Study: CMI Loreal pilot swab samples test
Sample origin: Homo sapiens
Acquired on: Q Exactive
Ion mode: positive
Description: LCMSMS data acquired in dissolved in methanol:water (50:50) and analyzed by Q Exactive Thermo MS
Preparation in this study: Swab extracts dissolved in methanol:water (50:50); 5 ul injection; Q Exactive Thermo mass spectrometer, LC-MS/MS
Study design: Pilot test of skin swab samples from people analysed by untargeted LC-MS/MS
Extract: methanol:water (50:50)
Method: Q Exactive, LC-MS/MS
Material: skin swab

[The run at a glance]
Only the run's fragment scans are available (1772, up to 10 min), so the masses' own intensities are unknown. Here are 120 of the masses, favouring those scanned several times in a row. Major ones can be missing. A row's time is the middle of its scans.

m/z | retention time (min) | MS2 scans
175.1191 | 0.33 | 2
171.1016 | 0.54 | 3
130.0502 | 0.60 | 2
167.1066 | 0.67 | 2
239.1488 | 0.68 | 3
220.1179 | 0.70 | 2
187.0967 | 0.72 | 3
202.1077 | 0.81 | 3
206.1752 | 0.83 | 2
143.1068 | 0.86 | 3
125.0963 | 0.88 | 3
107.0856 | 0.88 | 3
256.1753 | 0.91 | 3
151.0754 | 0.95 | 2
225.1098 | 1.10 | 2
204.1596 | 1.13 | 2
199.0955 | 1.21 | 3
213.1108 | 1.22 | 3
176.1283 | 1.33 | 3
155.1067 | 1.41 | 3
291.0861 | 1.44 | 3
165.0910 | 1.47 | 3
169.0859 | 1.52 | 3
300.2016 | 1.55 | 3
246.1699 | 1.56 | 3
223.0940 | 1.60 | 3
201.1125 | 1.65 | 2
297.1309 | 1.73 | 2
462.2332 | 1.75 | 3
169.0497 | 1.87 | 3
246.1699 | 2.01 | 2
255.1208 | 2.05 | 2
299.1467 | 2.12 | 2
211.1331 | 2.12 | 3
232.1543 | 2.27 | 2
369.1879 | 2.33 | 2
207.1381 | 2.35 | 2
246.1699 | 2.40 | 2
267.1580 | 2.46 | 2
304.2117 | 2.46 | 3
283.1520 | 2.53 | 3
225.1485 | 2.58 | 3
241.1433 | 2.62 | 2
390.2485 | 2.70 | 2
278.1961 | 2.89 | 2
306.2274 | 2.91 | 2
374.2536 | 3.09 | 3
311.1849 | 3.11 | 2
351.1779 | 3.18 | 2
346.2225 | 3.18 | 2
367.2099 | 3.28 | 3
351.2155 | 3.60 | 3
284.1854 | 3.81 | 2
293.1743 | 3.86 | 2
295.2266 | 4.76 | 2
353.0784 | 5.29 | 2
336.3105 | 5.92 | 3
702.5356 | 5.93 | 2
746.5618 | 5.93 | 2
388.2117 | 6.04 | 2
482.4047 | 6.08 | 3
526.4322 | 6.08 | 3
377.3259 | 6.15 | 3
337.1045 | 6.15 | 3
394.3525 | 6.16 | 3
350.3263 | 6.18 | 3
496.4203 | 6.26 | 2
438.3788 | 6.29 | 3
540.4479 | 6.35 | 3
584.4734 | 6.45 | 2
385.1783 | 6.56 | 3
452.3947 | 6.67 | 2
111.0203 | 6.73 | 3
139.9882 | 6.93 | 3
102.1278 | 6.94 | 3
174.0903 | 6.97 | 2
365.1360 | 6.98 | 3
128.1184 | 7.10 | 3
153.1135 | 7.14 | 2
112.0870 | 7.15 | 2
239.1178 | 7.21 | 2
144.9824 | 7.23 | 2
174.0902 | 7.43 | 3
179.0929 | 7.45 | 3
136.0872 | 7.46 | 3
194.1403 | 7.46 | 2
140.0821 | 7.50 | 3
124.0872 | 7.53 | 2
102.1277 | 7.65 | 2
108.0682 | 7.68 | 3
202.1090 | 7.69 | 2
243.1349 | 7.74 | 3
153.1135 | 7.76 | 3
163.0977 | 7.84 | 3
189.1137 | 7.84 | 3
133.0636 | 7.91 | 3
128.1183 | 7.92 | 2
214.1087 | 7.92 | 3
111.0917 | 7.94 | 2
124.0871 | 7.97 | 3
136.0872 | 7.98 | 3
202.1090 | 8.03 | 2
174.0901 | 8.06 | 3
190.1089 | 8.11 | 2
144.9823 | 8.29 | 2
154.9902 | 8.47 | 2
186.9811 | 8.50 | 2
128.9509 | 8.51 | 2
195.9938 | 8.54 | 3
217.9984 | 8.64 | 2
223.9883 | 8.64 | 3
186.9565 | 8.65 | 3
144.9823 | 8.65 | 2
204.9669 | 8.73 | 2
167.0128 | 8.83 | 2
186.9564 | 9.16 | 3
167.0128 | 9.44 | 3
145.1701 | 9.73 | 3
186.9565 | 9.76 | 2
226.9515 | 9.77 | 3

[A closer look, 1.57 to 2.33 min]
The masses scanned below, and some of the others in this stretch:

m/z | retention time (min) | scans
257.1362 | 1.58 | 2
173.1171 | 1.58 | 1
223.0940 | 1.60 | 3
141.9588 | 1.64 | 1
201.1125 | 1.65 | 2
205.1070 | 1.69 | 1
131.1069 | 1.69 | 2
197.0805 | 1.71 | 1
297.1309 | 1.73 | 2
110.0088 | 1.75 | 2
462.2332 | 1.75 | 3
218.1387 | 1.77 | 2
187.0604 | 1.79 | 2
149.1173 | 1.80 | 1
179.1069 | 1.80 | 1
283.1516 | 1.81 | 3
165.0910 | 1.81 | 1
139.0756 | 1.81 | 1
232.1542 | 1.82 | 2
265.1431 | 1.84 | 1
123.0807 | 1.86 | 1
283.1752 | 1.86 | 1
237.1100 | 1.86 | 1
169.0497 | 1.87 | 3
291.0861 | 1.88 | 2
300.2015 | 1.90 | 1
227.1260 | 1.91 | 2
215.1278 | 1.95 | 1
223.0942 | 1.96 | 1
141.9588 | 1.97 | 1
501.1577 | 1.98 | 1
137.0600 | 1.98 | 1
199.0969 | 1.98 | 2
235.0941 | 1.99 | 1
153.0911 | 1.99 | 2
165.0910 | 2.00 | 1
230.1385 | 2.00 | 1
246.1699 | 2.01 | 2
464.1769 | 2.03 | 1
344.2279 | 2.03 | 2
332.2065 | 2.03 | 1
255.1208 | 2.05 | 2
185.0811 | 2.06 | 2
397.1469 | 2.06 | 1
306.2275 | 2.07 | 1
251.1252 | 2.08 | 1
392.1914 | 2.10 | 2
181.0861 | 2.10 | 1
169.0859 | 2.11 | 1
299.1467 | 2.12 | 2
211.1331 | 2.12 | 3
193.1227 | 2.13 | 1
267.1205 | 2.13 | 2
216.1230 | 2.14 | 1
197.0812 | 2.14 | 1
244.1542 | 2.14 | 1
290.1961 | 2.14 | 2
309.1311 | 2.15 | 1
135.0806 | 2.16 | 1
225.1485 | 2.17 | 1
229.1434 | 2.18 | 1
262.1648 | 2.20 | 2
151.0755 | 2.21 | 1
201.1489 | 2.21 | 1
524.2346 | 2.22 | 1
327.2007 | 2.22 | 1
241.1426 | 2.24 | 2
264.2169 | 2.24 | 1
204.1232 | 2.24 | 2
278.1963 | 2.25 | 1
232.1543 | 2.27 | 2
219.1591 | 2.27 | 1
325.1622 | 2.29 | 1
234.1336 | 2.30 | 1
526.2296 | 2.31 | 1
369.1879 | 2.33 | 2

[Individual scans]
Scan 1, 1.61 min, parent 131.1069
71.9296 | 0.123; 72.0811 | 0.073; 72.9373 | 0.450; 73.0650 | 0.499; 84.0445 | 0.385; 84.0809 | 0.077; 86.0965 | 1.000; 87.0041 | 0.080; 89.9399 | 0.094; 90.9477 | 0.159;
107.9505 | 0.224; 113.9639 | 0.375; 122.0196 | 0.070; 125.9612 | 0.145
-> Low-mass fragments fit 86.0965 C5H12N+, 84.0809 C5H10N+, 73.0650 C4H9O+, 72.0811 C4H10N+. No formula scored well. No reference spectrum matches.

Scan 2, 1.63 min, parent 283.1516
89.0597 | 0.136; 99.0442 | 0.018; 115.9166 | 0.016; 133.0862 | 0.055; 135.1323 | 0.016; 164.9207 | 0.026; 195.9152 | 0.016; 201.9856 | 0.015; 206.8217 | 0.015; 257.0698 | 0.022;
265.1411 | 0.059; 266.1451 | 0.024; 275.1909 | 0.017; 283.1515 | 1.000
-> Precursor loses H2O to 265.1411. Ion formula probably C13H24NaO5+. The call may need more than this one scan.

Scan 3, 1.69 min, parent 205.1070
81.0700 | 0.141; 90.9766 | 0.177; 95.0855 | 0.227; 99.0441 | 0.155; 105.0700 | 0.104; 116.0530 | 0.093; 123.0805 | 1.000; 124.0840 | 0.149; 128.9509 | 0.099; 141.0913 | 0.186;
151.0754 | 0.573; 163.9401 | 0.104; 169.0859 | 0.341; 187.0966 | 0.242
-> Assigned product ions: 169.0859 C9H13O3+, 151.0754 C9H11O2+, 123.0805 C8H11O+. C9H17O5+; most likely C9H16O5 as [M+H]+. No structure assigned.

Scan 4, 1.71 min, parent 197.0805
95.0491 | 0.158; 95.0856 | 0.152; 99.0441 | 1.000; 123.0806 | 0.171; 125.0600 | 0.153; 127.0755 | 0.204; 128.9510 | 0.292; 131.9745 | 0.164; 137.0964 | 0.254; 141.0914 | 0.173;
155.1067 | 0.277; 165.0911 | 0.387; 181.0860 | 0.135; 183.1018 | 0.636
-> Peaks explained: 127.0755 C7H11O2+, 99.0441 C5H7O2+. The ion is C10H13O4+.

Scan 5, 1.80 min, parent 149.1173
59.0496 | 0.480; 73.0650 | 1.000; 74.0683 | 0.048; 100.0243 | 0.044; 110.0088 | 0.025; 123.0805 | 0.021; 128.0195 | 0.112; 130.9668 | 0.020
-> Assigned ions: 73.0650 C4H9O+, 59.0496 C3H7O+. C7H17O3+; most likely C7H16O3 as [M+H]+. No structure assigned. Likely class: Organooxygen compounds.

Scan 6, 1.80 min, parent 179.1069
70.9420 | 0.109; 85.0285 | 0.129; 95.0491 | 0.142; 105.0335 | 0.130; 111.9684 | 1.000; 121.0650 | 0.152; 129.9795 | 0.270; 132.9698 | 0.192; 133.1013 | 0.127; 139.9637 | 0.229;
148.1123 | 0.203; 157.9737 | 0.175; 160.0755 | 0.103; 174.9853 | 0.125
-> Precursor loses CH2O2 to 133.1013. Peaks explained: 121.0650 C8H9O+, 105.0335 C7H5O+, 95.0491 C6H7O+. Ion formula probably C11H15O2+. Much of the strong signal is not assigned to this ion.

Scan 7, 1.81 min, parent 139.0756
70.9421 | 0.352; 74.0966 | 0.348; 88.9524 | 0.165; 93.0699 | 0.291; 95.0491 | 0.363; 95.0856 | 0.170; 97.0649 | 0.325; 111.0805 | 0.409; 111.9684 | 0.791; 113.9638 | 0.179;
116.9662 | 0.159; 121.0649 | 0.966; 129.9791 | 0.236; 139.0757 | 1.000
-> Precursor loses H2O to 121.0649, CO to 111.0805, C2H2O to 97.0649, CH2O2 to 93.0699. C8H11O2+; most likely C8H10O2 as [M+H]+. No structure assigned.

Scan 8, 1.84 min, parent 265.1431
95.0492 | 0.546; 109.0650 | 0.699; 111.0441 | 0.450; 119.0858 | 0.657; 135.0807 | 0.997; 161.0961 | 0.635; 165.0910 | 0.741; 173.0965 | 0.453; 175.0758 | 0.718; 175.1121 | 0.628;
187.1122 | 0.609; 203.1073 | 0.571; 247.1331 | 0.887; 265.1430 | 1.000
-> Fragments: 247.1331 C15H19O3+, 175.0758 C11H11O2+, 165.0910 C10H13O2+, 135.0807 C9H11O+. The ion is C15H21O4+.

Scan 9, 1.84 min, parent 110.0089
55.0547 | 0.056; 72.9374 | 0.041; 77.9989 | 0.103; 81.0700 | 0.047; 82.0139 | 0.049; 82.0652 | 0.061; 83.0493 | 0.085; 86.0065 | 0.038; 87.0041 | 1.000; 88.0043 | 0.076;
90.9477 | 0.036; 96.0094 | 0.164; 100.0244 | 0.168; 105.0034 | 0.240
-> Likely magnesium adduct ion: MgC3H4NO2+.

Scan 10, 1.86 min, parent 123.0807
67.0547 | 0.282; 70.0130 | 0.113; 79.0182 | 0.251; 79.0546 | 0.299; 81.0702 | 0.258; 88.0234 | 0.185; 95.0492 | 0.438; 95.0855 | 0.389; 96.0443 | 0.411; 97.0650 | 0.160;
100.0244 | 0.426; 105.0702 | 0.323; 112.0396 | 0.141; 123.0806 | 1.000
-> Precursor loses H2O to 105.0702, CO to 95.0855, C2H4 to 95.0492, C2H2O to 81.0702. Peaks explained: 105.0702 C8H9+, 95.0855 C7H11+, 95.0492 C6H7O+. C8H11O+; most likely C8H10O as [M+H]+. No structure assigned.
Possible structures for C8H10O [M+H]+ (probability):
  4-Ethylphenol, CCc1ccc(O)cc1, p=5%
  2-Phenylethanol, OCCc1ccccc1, p=3%
  2-Ethylphenol, CCc1ccccc1O, p=3%
  something else, p=89%

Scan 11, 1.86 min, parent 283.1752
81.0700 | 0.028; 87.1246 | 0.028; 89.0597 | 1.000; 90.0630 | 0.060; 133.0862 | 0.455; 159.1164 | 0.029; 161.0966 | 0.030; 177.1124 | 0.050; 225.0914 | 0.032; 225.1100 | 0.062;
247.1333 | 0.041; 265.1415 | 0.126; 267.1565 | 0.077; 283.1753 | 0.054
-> Likely Hexaethylene glycol, OCCOCCOCCOCCOCCOCCO (C12H26O7, [M+H]+). Likely class: Organooxygen compounds. This scan alone may not settle the call.
Possible structures for C12H26O7 [M+H]+ (probability):
  Hexaethylene glycol, OCCOCCOCCOCCOCCOCCO, p=87%
  something else, p=13%

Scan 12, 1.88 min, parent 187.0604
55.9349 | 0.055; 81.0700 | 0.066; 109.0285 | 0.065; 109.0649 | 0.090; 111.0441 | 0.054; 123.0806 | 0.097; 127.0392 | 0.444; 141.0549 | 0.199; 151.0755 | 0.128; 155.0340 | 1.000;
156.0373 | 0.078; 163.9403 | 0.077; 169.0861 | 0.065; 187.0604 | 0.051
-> C8H11O5+; most likely C8H10O5 as [M+H]+. No structure assigned.
Possible structures for C8H10O5 [M+H]+ (probability):
  5,6-dimethoxybenzene-1,2,4-triol, COc1c(O)cc(O)c(O)c1OC, p=8%
  3,6-dimethoxybenzene-1,2,4-triol, COc1cc(O)c(OC)c(O)c1O (in silico), p=7%
  2,4-dimethoxybenzene-1,3,5-triol, COc1c(O)cc(O)c(OC)c1O, p=4%
  4R-Talactone B, COC(=O)CC1=C(O)C(=O)OC1C, p=4%
  something else, p=77%

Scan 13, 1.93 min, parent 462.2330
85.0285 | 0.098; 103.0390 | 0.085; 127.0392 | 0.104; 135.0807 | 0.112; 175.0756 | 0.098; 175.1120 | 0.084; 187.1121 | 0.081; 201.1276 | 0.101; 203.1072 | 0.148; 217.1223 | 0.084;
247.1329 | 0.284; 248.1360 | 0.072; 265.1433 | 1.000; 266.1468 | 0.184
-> C21H36NO10+; most likely C21H32O10 as [M+NH4]+. No structure assigned. Likely class: Prenol lipids.
Possible structures for C21H32O10 [M+NH4]+ (probability):
  dihydrophaseic acid 4-O-glucoside, CC(C=CC1(O)C2(C)COC1(C)CC(OC1OC(CO)C(O)C(O)C1O)C2)=CC(=O)O, p=27%
  CC1C2(OC3OC(CO)C(O)C(O)C3O)CC34CC(=O)OC3(CC(O)C4C)C1(C)CO2, p=5%
  something else, p=68%

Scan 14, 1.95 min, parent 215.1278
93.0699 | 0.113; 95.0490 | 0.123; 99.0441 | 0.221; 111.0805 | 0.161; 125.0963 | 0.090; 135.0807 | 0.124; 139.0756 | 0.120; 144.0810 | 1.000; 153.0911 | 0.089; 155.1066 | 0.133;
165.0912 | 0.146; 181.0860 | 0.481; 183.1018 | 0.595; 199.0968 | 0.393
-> Precursor loses CH4O to 183.1018, C2H4O2 to 155.1066. Assigned ions: 199.0968 C10H15O4+, 183.1018 C10H15O3+, 181.0860 C10H13O3+, 99.0441 C5H7O2+. C11H19O4+; most likely C11H18O4 as [M+H]+. No structure assigned.

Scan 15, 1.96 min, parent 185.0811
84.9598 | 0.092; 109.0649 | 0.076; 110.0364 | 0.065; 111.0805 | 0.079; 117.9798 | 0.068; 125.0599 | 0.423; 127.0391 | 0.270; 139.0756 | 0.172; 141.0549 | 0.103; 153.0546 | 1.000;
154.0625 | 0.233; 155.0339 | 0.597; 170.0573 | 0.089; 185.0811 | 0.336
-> Fragment formulas: 155.0339 C7H7O4+, 153.0546 C8H9O3+, 127.0391 C6H7O3+, 125.0599 C7H9O2+. The ion is C9H13O4+.

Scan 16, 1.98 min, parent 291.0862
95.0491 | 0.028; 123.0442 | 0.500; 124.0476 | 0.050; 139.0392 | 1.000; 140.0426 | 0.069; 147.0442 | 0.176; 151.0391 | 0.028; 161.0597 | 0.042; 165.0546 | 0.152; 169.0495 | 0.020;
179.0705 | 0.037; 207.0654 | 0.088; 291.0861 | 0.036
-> Assigned ions: 139.0392 C7H7O3+, 123.0442 C7H7O2+. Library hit: epicatechin; C15H14O6; [M+H]+; Oc1cc(O)c2c(c1)OC(c1ccc(O)c(O)c1)C(O)C2. The isomer 3`,4,4`,5,7-Pentahydroxyflavan (Oc1cc(O)c2c(c1)OC(c1ccc(O)c(O)c1)CC2O) fits about as well. (Phenylpropanoids and polyketides > Flavonoids)

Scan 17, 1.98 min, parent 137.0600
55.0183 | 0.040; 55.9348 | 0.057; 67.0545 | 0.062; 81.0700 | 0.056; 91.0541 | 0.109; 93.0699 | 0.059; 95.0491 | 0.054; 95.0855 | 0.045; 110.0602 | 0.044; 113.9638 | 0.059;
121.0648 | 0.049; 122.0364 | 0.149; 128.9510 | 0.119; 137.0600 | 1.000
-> Assigned product ions: 95.0491 C6H7O+, 93.0699 C7H9+, 91.0541 C7H7+, 81.0700 C6H9+, 67.0545 C5H7+, 55.0183 C3H3O+. The ion is C8H9O2+.

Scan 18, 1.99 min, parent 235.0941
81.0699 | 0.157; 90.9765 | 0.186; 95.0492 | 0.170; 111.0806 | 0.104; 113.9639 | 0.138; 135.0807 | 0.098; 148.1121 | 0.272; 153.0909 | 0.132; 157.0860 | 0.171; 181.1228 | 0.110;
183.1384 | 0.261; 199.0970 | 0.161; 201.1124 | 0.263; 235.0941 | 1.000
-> The ion is C11H16NaO4+. This ion alone may not settle the call.

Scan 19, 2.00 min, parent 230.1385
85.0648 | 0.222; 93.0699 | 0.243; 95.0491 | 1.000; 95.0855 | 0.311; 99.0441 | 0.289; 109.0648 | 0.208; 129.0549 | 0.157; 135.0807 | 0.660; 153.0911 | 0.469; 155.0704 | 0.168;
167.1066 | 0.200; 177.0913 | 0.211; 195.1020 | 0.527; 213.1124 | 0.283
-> Assigned ions: 135.0807 C9H11O+, 95.0491 C6H7O+. The ion is C11H20NO4+.

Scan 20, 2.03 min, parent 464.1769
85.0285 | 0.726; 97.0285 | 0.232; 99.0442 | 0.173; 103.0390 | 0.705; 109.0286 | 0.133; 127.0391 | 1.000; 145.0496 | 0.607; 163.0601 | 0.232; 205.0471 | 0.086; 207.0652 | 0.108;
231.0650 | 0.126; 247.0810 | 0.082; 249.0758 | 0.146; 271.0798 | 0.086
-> Assigned ions: 127.0391 C6H7O3+, 85.0285 C4H5O2+. C19H30NO12+; most likely C19H26O12 as [M+NH4]+. No structure assigned.
Possible structures for C19H26O12 [M+NH4]+ (probability):
  COc1cc(OC2OC(COC(=O)CC(C)(O)CC(=O)O)C(O)C(O)C2O)ccc1O, p=14%
  something else, p=86%

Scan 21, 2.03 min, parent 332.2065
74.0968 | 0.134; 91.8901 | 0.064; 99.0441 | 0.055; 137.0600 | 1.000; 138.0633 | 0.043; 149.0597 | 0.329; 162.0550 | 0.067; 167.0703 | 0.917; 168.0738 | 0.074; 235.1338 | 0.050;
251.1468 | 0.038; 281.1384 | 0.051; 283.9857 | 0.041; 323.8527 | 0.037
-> Ion formula probably C16H30NO6+. This scan alone may not settle the call.

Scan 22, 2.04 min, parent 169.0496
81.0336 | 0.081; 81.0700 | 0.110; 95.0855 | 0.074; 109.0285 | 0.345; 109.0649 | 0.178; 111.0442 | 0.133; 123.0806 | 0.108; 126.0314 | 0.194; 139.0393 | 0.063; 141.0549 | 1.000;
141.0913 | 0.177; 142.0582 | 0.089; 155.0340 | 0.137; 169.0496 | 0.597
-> Comes out with scan 12, and together they fit one molecule, C8H10O5, as [M+H]+ there and [M+H-H2O]+ here. That would make the ion C8H9O4+.
Possible structures for C8H8O4 [M+H]+ (probability):
  2,6-Dimethoxyquinone, COC1=CC(=O)C=C(OC)C1=O, p=25%
  2,5-Dimethoxy-1,4-benzoquinone, COC1=CC(=O)C(OC)=CC1=O, p=19%
  2,3-Dimethoxy-1,4-benzoquinone, COC1=C(OC)C(=O)C=CC1=O, p=7%
  4,5-dimethoxycyclohexa-3,5-diene-1,2-dione, COC1=CC(=O)C(=O)C=C1OC, p=4%
  3,5-dimethoxycyclohexa-3,5-diene-1,2-dione, COC1=CC(=O)C(=O)C(OC)=C1, p=3%
  something else, p=42%

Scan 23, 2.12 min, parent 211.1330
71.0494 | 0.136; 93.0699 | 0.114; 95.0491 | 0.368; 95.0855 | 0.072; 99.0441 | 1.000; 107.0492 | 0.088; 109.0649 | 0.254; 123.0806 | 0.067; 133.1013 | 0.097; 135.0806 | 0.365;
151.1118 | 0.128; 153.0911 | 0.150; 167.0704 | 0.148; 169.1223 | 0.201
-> Assigned ions: 135.0806 C9H11O+, 109.0649 C7H9O+, 99.0441 C5H7O2+, 95.0491 C6H7O+. The ion is C12H19O3+.

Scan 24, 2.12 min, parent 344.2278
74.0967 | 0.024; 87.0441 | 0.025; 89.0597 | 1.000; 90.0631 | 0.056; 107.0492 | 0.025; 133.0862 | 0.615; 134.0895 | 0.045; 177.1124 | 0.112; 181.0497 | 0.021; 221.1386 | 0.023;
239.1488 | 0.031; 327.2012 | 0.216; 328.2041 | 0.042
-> Fragments: 133.0862 C6H13O3+, 89.0597 C4H9O2+. Best structure, with high confidence: heptaethylene glycol, OCCOCCOCCOCCOCCOCCOCCO (C14H30O8, [M+NH4]+). Likely class: Organooxygen compounds.
Possible structures for C14H30O8 [M+NH4]+ (probability):
  heptaethylene glycol, OCCOCCOCCOCCOCCOCCOCCO, p=96%
  something else, p=4%

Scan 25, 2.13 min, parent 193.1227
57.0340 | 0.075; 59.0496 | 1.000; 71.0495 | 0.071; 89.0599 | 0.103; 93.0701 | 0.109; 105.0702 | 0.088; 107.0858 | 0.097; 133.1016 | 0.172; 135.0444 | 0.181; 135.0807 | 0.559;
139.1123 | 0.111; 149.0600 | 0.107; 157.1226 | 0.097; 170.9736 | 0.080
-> Assigned product ions: 135.0807 C9H11O+, 59.0496 C3H7O+. The ion is C12H17O2+.
Possible structures for C12H16O2 [M+H]+ (probability):
  4-Methyl-2-(1-phenylethyl)-1,3-dioxolane, CC1COC(C(C)c2ccccc2)O1, p=19%
  something else, p=81%

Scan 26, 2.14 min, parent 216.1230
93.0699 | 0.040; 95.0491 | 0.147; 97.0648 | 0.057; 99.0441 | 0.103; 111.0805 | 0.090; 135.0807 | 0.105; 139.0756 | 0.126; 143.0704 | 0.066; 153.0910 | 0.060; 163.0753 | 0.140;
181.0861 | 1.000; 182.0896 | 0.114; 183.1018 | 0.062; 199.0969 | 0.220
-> Peaks explained: 199.0969 C10H15O4+, 181.0861 C10H13O3+. C10H18NO4+; most likely C10H14O4 as [M+NH4]+. No structure assigned.
Possible structures for C10H14O4 [M+NH4]+ (probability):
  1-(2-methyl-5-oxooxolan-2-yl)pentane-1,4-dione, CC(=O)CCC(=O)C1(C)CCC(=O)O1, p=15%
  5-methyl-5-[(5-oxooxolan-2-yl)methyl]oxolan-2-one, CC1(CC2CCC(=O)O2)CCC(=O)O1, p=3%
  something else, p=82%

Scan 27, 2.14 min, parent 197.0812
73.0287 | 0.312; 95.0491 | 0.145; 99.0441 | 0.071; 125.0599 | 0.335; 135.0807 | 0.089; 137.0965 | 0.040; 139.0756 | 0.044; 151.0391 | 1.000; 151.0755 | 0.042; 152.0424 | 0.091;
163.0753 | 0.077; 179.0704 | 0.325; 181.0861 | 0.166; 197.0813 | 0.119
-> Assigned product ions: 179.0704 C10H11O3+, 151.0391 C8H7O3+, 125.0599 C7H9O2+. C10H13O4+; most likely C10H12O4 as [M+H]+. No structure assigned. Likely class: Organooxygen compounds.
Possible structures for C10H12O4 [M+H]+ (probability):
  beta-Hydroxypropiovanillone, COc1cc(C(=O)CCO)ccc1O, p=12%
  something else, p=88%

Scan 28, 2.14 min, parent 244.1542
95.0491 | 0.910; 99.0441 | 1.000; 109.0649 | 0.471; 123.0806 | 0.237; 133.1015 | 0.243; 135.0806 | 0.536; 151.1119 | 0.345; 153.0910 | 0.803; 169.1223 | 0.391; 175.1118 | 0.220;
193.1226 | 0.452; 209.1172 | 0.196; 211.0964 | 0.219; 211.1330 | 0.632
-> Peaks explained: 153.0910 C9H13O2+, 135.0806 C9H11O+, 99.0441 C5H7O2+, 95.0491 C6H7O+. The ion is C12H22NO4+.

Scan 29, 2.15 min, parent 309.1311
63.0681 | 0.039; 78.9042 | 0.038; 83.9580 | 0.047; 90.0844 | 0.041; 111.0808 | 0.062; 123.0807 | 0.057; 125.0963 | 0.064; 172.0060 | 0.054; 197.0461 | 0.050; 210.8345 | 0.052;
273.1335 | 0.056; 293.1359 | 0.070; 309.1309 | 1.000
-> Ion formula probably C14H22NaO6+. This ion alone may not settle the call.

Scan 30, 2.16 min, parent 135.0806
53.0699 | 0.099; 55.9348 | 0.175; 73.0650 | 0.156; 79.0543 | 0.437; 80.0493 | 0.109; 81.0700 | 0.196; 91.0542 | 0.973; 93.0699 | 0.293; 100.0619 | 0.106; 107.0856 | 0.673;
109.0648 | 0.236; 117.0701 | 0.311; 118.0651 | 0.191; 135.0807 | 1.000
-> Fragments: 117.0701 C9H9+, 109.0648 C7H9O+, 107.0856 C8H11+, 93.0699 C7H9+, 91.0542 C7H7+, 79.0543 C6H7+. The ion is C9H11O+.

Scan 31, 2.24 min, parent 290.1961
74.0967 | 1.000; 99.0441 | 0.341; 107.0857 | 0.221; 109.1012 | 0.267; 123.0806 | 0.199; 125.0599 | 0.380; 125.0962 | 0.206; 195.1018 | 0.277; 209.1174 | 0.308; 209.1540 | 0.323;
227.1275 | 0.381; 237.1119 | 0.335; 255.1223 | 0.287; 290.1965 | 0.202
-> Peaks explained: 227.1275 C12H19O4+, 209.1540 C13H21O2+, 209.1174 C12H17O3+, 125.0599 C7H9O2+, 99.0441 C5H7O2+, 74.0967 C4H12N+. Ion formula probably C14H28NO5+.

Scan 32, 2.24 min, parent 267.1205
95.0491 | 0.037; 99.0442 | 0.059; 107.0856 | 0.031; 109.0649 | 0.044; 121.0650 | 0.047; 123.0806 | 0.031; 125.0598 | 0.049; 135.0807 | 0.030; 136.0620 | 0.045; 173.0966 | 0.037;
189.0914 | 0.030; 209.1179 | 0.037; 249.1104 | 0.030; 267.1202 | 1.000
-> Precursor loses H2O to 249.1104. Ion formula probably C12H20NaO5+. This scan alone may not settle the call.

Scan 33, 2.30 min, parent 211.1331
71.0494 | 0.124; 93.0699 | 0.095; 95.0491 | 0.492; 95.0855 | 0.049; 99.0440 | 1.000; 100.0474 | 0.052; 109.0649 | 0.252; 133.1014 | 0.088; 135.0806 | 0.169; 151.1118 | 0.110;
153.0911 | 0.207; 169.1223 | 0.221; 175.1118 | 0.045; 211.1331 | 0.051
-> Assigned product ions: 169.1223 C10H17O2+, 109.0649 C7H9O+, 99.0440 C5H7O2+, 95.0491 C6H7O+. The ion is C12H19O3+.

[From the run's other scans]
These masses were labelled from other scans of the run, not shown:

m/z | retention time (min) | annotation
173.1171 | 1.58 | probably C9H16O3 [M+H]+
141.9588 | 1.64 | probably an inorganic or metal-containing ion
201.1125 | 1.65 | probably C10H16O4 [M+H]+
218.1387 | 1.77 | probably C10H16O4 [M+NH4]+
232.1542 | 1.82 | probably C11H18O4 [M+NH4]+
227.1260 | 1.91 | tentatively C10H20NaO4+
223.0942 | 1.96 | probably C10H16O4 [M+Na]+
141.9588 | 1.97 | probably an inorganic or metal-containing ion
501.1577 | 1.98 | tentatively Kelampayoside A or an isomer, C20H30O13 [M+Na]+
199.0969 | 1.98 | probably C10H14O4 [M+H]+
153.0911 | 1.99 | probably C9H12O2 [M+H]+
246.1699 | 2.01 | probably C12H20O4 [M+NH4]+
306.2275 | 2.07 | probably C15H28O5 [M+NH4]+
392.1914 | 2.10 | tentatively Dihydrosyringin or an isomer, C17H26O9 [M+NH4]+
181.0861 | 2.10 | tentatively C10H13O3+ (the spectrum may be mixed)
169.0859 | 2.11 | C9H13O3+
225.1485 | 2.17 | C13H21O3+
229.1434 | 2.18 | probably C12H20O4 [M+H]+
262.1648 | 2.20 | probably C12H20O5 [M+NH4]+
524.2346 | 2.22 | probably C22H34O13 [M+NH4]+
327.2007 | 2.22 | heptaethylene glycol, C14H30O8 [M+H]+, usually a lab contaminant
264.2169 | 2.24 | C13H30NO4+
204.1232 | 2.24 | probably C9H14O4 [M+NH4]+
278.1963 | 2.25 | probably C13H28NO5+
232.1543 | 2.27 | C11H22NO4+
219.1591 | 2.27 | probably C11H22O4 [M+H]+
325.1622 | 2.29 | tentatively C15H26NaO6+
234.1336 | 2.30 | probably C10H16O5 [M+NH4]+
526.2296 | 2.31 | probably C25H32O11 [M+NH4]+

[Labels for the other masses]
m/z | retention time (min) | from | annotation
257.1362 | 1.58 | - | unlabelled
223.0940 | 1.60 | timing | probably [M+Na]+ of the molecule that gives 201.1125 (C10H16O4)
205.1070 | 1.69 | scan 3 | probably C9H16O5 [M+H]+
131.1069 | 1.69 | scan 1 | unlabelled
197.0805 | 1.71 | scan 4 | C10H13O4+
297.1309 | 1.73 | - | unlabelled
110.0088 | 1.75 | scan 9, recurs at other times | probably a magnesium adduct ion (perhaps background, or a peak's tail)
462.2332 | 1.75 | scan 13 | probably C21H32O10 [M+NH4]+
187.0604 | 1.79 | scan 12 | probably C8H10O5 [M+H]+
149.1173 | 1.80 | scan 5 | probably C7H16O3 [M+H]+
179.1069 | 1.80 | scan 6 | tentatively C11H15O2+ (the spectrum may be mixed)
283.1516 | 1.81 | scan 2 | tentatively C13H24NaO5+
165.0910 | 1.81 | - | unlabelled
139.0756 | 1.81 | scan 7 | probably C8H10O2 [M+H]+
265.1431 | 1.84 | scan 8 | C15H21O4+
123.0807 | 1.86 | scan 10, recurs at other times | probably C8H10O [M+H]+ (perhaps background, or a peak's tail)
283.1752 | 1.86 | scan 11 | likely Hexaethylene glycol, C12H26O7 [M+H]+, usually a lab contaminant
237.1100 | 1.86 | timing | probably [M+Na]+ of the molecule that gives 232.1542 (C11H18O4)
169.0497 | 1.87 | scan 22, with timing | probably [M+H-H2O]+ of the molecule that gives 187.0604 (C8H10O5)
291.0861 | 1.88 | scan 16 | putatively epicatechin or an isomer, C15H14O6 [M+H]+
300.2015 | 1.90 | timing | probably [M+NH4]+ of the molecule that gives 283.1752 (likely Hexaethylene glycol), usually a lab contaminant
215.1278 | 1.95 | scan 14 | probably C11H18O4 [M+H]+
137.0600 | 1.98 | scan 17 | C8H9O2+
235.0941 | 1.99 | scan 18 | probably C11H16NaO4+
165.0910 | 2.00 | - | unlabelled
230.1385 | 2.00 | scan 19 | C11H20NO4+
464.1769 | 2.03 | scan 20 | probably C19H26O12 [M+NH4]+
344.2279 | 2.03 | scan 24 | heptaethylene glycol, C14H30O8 [M+NH4]+, usually a lab contaminant
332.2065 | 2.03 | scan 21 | tentatively C16H30NO6+
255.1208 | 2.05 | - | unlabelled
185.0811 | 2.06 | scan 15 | C9H13O4+
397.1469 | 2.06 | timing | probably [M+Na]+ of the molecule that gives 392.1914 (tentatively Dihydrosyringin or an isomer)
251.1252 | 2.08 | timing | probably [M+Na]+ of the molecule that gives 246.1699 (C12H20O4)
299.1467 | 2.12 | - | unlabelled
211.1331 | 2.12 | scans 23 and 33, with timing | probably [M+H-H2O]+ of the molecule that gives 229.1434 (C12H20O4)
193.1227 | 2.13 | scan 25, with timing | probably [M+H-2H2O]+ of the molecule that gives 229.1434 (C12H20O4)
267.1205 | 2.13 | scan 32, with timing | probably [M+Na]+ of the molecule that gives 262.1648 (C12H20O5)
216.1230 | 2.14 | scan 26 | probably C10H14O4 [M+NH4]+
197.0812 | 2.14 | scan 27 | probably C10H12O4 [M+H]+
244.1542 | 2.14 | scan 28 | C12H22NO4+
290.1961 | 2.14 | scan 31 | tentatively C14H28NO5+
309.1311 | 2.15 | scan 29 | tentatively C14H22NaO6+
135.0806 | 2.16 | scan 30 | C9H11O+
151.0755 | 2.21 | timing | probably [M+H-2H2O]+ of the molecule that gives 204.1232 (C9H14O4)
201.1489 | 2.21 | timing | probably [M+H-H2O]+ of the molecule that gives 219.1591 (C11H22O4)
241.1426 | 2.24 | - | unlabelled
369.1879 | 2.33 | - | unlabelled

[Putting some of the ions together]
- At 1.65 min, 2 masses probably come from one molecule, C10H16O4: 201.1125 [M+H]+ and 223.0940 [M+Na]+.
- At 1.79 min, 2 masses probably come from one molecule, C8H10O5: 187.0604 [M+H]+ and 169.0497 [M+H-H2O]+.
- At 1.82 min, 2 masses probably come from one molecule, C11H18O4: 232.1542 [M+NH4]+ and 237.1100 [M+Na]+.
- At 1.86 min, 2 masses probably come from one molecule, likely Hexaethylene glycol (C12H26O7), usually a lab contaminant: 283.1752 [M+H]+ and 300.2015 [M+NH4]+.
- At 2.01 min, 2 masses probably come from one molecule, C12H20O4: 246.1699 [M+NH4]+ and 251.1252 [M+Na]+.
- At 2.10 min, 2 masses probably come from one molecule, tentatively Dihydrosyringin or an isomer (C17H26O9): 392.1914 [M+NH4]+ and 397.1469 [M+Na]+.
- At 2.18 min, 3 masses probably come from one molecule, C12H20O4: 229.1434 [M+H]+, 211.1331 [M+H-H2O]+ and 193.1227 [M+H-2H2O]+.
- At 2.20 min, 2 masses probably come from one molecule, C12H20O5: 262.1648 [M+NH4]+ and 267.1205 [M+Na]+.
- At 2.24 min, 2 masses probably come from one molecule, C9H14O4: 204.1232 [M+NH4]+ and 151.0755 [M+H-2H2O]+.
- At 2.27 min, 2 masses probably come from one molecule, C11H22O4: 219.1591 [M+H]+ and 201.1489 [M+H-H2O]+.